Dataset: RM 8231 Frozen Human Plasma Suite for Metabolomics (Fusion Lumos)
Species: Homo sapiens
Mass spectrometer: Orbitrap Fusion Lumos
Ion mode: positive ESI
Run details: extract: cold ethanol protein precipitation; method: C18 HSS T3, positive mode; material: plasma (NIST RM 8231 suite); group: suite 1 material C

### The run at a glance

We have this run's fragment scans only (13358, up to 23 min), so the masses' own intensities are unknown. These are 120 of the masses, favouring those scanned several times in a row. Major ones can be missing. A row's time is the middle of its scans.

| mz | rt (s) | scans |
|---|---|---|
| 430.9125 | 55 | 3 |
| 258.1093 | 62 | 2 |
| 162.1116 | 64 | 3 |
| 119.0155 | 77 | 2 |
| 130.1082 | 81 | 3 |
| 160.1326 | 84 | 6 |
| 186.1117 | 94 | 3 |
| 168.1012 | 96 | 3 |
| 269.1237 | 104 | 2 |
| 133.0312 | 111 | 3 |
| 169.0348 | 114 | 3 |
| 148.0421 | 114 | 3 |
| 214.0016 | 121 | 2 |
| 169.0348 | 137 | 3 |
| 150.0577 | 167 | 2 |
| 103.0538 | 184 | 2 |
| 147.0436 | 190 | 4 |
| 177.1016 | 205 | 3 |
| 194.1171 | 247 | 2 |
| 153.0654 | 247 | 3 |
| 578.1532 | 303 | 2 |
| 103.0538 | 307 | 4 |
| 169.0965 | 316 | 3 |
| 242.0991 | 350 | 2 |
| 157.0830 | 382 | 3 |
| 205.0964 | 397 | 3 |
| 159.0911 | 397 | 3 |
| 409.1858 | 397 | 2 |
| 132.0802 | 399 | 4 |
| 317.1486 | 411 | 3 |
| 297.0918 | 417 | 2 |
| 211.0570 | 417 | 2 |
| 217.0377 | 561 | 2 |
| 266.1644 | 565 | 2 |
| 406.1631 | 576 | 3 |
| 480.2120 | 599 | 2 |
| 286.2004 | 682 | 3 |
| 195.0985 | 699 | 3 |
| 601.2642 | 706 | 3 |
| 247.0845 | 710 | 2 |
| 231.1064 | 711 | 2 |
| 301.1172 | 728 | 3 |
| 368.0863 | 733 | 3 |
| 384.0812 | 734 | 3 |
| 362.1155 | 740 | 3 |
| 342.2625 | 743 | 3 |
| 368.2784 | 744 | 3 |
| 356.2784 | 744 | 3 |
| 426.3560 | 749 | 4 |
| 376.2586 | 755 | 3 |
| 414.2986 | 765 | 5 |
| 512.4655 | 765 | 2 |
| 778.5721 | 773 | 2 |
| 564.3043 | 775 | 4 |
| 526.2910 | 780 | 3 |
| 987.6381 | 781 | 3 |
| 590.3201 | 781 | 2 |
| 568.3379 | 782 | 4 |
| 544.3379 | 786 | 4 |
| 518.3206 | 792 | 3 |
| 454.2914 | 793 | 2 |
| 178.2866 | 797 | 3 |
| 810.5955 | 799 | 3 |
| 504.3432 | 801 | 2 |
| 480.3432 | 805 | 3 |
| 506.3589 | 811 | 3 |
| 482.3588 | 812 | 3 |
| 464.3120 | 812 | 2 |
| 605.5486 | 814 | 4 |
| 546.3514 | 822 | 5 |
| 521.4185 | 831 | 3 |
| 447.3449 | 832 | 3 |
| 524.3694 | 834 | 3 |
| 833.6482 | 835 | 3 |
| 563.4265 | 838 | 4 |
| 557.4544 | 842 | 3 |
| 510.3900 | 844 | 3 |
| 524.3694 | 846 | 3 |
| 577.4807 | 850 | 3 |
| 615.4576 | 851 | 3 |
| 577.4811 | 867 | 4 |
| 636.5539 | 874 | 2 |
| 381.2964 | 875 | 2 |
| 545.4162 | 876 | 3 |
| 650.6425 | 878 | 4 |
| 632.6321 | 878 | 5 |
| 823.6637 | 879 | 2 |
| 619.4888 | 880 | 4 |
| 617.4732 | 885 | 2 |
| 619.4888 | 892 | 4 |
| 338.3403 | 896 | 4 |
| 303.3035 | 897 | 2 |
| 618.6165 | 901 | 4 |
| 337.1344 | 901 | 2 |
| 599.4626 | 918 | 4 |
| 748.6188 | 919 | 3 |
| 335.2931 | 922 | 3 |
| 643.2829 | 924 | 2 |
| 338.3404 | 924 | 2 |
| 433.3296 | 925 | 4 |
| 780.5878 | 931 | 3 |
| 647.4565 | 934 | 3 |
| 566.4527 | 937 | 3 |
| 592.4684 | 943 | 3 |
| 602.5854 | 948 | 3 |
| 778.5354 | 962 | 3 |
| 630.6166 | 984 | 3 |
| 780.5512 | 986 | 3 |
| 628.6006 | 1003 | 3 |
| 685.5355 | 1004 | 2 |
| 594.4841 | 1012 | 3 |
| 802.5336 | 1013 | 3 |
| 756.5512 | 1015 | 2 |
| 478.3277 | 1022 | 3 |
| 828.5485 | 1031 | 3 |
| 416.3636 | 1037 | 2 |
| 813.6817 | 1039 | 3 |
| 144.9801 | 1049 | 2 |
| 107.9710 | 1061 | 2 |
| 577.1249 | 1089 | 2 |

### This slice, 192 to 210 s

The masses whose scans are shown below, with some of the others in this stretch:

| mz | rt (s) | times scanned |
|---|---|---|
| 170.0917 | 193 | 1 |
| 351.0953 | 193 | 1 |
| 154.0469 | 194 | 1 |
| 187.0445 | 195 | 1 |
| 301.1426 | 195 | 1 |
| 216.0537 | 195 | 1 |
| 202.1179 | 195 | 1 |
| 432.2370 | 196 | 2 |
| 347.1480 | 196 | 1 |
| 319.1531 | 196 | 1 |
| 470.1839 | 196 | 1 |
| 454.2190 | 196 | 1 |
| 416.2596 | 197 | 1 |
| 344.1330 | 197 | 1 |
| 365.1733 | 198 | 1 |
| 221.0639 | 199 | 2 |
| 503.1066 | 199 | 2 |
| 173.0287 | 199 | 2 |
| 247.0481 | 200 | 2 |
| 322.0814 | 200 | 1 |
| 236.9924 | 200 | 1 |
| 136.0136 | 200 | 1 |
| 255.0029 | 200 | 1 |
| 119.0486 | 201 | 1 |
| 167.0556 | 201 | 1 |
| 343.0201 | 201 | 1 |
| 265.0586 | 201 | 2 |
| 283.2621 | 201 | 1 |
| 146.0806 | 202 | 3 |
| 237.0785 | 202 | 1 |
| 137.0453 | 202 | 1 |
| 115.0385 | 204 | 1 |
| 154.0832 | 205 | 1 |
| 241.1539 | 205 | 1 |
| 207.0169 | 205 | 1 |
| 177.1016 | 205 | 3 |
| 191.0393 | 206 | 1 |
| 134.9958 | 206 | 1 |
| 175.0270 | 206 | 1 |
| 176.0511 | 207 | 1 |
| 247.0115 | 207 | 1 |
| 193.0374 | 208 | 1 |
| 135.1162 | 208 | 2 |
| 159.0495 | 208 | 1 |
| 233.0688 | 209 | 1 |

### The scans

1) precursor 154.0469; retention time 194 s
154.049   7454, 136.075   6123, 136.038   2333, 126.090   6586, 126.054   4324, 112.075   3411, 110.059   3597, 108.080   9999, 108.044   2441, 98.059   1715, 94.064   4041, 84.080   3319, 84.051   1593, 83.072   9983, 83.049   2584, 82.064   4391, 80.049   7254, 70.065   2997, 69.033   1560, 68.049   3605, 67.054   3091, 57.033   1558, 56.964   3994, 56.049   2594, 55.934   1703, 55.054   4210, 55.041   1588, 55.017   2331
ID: C7H8NO3+; most likely C7H7NO3 as [M+H]+. No structure assigned. (p = 0.82).
Annotated peaks: 55.017 C3H3O+ loss of C4H5NO2 | 55.054 C4H7+ loss of C3HNO3 | 56.049 C3H6N+ loss of C4H2O3 | 57.033 C3H5O+ loss of C4H3NO2 | 67.054 C5H7+ loss of C2HNO3 | 68.049 C4H6N+ loss of C3H2O3 | 69.033 C4H5O+ loss of C3H3NO2 | 70.065 C4H8N+ loss of C3O3 | 80.049 C5H6N+ loss of C2H2O3 | 82.064 C5H8N+ loss of C2O3 | 83.049 C5H7O+ loss of C2HNO2 | 98.059 C5H8NO+ loss of C2O2 | 108.044 C6H6NO+ loss of CH2O2 | 110.059 C6H8NO+ loss of CO2 | 126.054 C6H8NO2+ loss of CO | 136.038 C7H6NO2+ loss of H2O | 154.049 C7H8NO3+ (precursor)

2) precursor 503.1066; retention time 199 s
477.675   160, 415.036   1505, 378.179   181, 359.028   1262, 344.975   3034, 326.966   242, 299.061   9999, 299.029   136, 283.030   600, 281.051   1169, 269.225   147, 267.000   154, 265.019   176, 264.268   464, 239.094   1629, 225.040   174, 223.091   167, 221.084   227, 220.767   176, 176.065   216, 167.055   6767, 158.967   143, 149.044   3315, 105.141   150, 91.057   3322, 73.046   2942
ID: Small ions: 167.055 C6H7N4O2+, 149.044 C6H5N4O+. Formula: undetermined. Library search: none.

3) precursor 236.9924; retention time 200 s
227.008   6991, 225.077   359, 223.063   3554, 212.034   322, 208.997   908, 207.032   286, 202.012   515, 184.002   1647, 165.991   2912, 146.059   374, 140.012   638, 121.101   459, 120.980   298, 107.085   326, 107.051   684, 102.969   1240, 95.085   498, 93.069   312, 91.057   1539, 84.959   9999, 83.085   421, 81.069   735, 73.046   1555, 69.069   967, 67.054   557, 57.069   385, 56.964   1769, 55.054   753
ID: Formula: undetermined. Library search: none.

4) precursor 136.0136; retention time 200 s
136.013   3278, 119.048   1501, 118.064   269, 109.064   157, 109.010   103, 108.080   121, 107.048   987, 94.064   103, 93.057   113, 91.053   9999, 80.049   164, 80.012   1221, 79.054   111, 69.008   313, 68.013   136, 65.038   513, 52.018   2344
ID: Small ions: 80.012 C4H2NO+, 65.038 C5H5+, 52.018 C3H2N+. Formula: undetermined. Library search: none.

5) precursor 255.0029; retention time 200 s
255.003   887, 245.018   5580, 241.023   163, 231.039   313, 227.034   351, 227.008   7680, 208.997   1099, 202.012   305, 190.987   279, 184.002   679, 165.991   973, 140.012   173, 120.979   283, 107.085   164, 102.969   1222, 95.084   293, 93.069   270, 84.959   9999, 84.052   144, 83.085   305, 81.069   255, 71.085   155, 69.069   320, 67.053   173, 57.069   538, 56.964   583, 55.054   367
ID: Likely calcium adduct ion: CaC6H7N4O5+. (p = 0.59)

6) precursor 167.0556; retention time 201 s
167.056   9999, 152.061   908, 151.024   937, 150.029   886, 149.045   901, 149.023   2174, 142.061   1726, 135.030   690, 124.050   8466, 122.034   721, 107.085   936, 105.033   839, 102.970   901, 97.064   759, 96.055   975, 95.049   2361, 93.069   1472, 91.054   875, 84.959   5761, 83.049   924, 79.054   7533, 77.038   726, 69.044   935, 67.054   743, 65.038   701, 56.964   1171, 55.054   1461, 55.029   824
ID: Ion formula probably C6H7N4O2+. The call may need more than this one scan.

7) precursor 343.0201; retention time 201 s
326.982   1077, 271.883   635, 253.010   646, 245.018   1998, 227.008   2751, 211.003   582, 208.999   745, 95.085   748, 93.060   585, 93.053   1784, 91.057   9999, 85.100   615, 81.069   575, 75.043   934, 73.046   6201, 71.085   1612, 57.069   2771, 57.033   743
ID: Small ions: 95.085 C7H11+, 93.053 C3H9O3+, 85.100 C6H13+, 81.069 C6H9+, 75.043 C3H7O2+, 71.085 C5H11+, 57.069 C4H9+, 57.033 C3H5O+. Formula: undetermined. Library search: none.

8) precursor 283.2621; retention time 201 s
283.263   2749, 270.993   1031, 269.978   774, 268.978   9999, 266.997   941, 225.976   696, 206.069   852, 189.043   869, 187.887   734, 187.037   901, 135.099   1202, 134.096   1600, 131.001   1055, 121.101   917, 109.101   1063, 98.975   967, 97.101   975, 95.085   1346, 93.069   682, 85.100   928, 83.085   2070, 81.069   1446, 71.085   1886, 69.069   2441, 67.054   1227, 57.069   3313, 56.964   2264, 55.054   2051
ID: Ion formula C18H35O2+; adduct and structure open.

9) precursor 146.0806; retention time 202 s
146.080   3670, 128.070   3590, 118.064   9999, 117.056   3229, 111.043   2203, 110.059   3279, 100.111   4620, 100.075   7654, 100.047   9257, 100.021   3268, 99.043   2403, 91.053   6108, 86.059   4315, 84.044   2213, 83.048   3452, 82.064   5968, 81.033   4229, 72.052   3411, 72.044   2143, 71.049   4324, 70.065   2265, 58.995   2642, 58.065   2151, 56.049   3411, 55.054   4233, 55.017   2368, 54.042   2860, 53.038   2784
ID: Ion formula probably C6H12NO3+. (p = 0.51).
Annotated peaks: 53.038 C4H5+ loss of C2H7NO3 | 55.017 C3H3O+ loss of C3H9NO2 | 55.054 C4H7+ loss of C2H5NO3 | 56.049 C3H6N+ loss of C3H6O3 | 58.065 C3H8N+ loss of C3H4O3 | 70.065 C4H8N+ loss of C2H4O3 | 71.049 C4H7O+ loss of C2H5NO2 | 72.044 C3H6NO+ loss of C3H6O2 | 81.033 C5H5O+ | 82.064 C5H8N+ loss of CH2O2 + H2O | 83.048 C5H7O+ loss of CH5NO2 | 84.044 C4H6NO+ loss of C2H6O2 | 86.059 C4H8NO+ loss of C2H4O2 | 99.043 C5H7O2+ loss of CH5NO | 100.075 C5H10NO+ loss of CH2O2 | 110.059 C6H8NO+ loss of 2 H2O | 111.043 C6H7O2+ loss of H2O + NH3 | 128.070 C6H10NO2+ loss of H2O | 146.080 C6H12NO3+ (precursor)

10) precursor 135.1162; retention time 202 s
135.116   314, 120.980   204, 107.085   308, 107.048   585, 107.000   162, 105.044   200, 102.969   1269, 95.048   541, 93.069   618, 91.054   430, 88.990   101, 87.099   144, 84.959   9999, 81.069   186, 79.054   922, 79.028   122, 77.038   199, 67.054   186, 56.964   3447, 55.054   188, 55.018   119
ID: Ion formula probably C10H15+. Another ion of the same compound would help confirm this. Much of the strong signal is not assigned to this ion.

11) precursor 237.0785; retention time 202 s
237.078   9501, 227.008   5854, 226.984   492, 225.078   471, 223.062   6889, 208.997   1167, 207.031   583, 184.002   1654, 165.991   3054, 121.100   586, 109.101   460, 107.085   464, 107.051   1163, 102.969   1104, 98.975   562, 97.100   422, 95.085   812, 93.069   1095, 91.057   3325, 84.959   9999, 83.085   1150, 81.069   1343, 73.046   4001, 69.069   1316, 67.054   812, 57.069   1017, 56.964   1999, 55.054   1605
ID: Likely siloxane background ion. A better scan would help confirm this. (p = 0.93)

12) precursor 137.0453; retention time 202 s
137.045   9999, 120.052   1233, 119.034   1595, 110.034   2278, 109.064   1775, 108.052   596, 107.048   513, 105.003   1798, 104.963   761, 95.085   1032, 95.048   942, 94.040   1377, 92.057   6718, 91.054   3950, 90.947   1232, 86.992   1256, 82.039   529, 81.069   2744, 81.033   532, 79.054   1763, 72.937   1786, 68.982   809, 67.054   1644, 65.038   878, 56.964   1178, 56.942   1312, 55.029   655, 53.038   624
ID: Ion formula C5H5N4O+; adduct and structure open. A better scan would help confirm this. Much of the strong signal is not assigned to this ion.

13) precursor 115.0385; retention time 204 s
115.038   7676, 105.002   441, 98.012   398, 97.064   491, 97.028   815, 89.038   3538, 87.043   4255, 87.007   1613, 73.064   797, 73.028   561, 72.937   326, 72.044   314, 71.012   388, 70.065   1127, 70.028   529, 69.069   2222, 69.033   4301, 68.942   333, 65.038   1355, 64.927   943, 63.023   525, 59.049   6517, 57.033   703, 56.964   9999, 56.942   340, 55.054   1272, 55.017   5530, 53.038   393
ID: Mass differences fit CO to 87.043, C2H4 to 87.007, CH2O2 to 69.033, C2H4O2 to 55.017. Small ions: 97.028 C5H5O2+, 87.043 C4H7O2+, 87.007 C3H3O3+, 73.028 C3H5O2+, 70.028 C3H4NO+, 69.033 C4H5O+, 65.038 C5H5+, 63.023 C5H3+, 59.049 C3H7O+, 57.033 C3H5O+, 55.054 C4H7+, 55.017 C3H3O+. Formula: undetermined. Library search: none.

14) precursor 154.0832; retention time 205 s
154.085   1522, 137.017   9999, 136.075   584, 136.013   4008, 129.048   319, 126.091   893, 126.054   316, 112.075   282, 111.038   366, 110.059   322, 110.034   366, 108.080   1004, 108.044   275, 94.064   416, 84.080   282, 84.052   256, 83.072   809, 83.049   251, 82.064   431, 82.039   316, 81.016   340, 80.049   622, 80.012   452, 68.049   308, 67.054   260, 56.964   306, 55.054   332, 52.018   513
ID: Ion formula C6H13NNaO2+; adduct and structure open. Another ion of the same compound would help confirm this. Much of the strong signal is not assigned to this ion.

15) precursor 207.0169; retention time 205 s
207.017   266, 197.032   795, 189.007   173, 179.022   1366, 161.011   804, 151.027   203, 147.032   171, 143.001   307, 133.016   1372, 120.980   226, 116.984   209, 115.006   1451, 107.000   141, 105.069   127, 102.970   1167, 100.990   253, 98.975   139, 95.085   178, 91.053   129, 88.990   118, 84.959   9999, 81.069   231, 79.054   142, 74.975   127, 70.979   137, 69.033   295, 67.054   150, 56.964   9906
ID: Likely calcium adduct ion: CaC5H11O6+. (p = 0.79)

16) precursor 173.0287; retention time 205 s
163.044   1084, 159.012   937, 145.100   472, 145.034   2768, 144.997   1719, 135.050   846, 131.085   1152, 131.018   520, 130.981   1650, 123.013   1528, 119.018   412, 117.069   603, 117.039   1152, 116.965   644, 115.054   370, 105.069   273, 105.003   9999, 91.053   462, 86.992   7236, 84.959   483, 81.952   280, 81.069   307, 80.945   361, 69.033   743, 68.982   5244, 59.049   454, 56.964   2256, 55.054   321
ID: Likely magnesium adduct ion: MgC5H9O5+. (p = 0.55)

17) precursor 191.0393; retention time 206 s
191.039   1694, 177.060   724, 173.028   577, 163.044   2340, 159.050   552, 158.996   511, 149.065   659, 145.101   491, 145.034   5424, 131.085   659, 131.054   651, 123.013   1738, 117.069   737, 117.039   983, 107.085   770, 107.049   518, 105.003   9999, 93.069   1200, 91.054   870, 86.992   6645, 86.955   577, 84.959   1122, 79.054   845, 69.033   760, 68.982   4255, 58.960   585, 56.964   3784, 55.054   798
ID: Mass differences fit CO to 163.044, CH2O2 to 145.034. Small ions: 117.069 C9H9+. Formula: undetermined. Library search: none.

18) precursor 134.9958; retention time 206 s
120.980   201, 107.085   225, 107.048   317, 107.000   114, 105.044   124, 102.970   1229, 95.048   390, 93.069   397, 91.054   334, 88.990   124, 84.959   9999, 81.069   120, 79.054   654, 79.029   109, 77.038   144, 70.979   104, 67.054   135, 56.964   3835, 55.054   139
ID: Likely calcium adduct ion: CaC2H7O4+. (p = 0.78)

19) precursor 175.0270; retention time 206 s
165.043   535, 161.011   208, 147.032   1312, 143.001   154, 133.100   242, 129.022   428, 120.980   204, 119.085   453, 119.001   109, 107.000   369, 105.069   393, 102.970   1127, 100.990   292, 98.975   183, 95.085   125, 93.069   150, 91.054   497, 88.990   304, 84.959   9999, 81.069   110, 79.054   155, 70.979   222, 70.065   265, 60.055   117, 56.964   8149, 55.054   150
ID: Likely calcium adduct ion: CaC5H11O4+. (p = 0.71)

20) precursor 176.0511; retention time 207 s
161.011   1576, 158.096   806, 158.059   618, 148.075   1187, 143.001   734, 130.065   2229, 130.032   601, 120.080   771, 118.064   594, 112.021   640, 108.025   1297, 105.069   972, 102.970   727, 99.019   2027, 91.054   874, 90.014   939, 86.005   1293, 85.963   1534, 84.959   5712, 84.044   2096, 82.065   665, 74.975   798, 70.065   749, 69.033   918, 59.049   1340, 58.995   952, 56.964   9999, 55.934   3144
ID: Small ions: 130.065 C9H8N+, 118.064 C8H8N+, 91.054 C7H7+. Commonly read as 130.065 (indole methylene), though other structures fit. Formula: undetermined. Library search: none.

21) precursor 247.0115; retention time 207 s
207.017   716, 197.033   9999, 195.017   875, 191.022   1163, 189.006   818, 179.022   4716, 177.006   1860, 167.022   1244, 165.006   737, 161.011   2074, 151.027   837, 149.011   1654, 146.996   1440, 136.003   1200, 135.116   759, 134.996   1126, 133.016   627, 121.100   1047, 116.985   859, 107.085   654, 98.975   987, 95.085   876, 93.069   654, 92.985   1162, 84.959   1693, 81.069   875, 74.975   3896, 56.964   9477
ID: Likely calcium adduct ion: CaC7H11O7+. (p = 0.59)

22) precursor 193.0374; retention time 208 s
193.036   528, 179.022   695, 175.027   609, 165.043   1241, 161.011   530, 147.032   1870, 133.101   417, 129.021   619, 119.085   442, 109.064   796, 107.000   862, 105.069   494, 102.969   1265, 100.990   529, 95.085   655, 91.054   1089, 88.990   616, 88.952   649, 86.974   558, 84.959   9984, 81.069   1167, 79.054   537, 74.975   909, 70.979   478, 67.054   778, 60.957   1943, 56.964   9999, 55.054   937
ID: Likely calcium adduct ion: CaC5H13O5+. (p = 0.75)

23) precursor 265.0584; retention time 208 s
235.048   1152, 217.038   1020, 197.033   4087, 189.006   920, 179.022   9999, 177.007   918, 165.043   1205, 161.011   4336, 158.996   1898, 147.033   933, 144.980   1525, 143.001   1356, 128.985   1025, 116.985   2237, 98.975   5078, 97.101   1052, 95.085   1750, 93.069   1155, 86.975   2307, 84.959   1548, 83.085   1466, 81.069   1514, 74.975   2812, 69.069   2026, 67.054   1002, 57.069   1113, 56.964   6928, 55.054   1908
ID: Small ions: 83.085 C6H11+, 81.069 C6H9+, 69.069 C5H9+, 67.054 C5H7+, 57.069 C4H9+, 55.054 C4H7+. Formula: undetermined. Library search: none.

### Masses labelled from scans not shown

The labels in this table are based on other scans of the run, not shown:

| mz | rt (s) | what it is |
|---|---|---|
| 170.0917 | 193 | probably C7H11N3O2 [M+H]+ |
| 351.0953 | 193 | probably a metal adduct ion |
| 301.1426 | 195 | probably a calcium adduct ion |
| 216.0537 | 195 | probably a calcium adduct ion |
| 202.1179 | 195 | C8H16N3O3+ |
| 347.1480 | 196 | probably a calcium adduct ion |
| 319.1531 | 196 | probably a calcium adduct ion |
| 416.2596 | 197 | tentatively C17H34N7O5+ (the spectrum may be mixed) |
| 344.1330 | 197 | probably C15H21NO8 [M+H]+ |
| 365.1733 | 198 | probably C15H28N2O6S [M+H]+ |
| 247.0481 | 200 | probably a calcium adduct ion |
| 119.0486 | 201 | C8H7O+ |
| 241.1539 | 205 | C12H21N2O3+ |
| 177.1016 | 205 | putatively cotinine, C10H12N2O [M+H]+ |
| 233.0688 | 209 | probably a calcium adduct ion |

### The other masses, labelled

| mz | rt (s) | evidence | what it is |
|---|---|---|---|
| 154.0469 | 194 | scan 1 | probably C7H7NO3 [M+H]+ |
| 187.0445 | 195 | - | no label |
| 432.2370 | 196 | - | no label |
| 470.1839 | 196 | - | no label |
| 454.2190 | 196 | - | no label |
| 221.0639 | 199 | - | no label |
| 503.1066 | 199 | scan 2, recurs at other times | no label (perhaps background, or a peak's tail) |
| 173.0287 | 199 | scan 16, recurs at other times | probably a magnesium adduct ion (perhaps background, or a peak's tail) |
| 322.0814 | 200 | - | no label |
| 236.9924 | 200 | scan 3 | no label |
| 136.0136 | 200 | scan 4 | no label |
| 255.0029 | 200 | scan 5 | probably a calcium adduct ion |
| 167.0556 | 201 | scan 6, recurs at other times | tentatively C6H7N4O2+ (perhaps background, or a peak's tail) |
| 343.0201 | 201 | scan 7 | no label |
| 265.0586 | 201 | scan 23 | no label |
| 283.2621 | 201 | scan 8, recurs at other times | probably C18H35O2+ (perhaps background, or a peak's tail) |
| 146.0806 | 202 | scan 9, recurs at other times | tentatively C6H12NO3+ (perhaps background, or a peak's tail) |
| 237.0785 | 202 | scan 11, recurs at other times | probably a siloxane background ion (perhaps background, or a peak's tail) |
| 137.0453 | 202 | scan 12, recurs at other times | probably C5H5N4O+ (the spectrum may be mixed) (perhaps background, or a peak's tail) |
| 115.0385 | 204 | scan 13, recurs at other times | no label (perhaps background, or a peak's tail) |
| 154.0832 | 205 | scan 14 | probably C6H13NNaO2+ (the spectrum may be mixed) |
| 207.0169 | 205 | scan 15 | probably a calcium adduct ion |
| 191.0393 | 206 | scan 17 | no label |
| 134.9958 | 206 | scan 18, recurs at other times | probably a calcium adduct ion (perhaps background, or a peak's tail) |
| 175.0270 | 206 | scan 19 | probably a calcium adduct ion |
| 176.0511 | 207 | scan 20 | no label |
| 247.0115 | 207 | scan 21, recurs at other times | probably a calcium adduct ion (perhaps background, or a peak's tail) |
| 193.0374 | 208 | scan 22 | probably a calcium adduct ion |
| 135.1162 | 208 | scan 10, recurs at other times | tentatively C10H15+ (the spectrum may be mixed) (perhaps background, or a peak's tail) |
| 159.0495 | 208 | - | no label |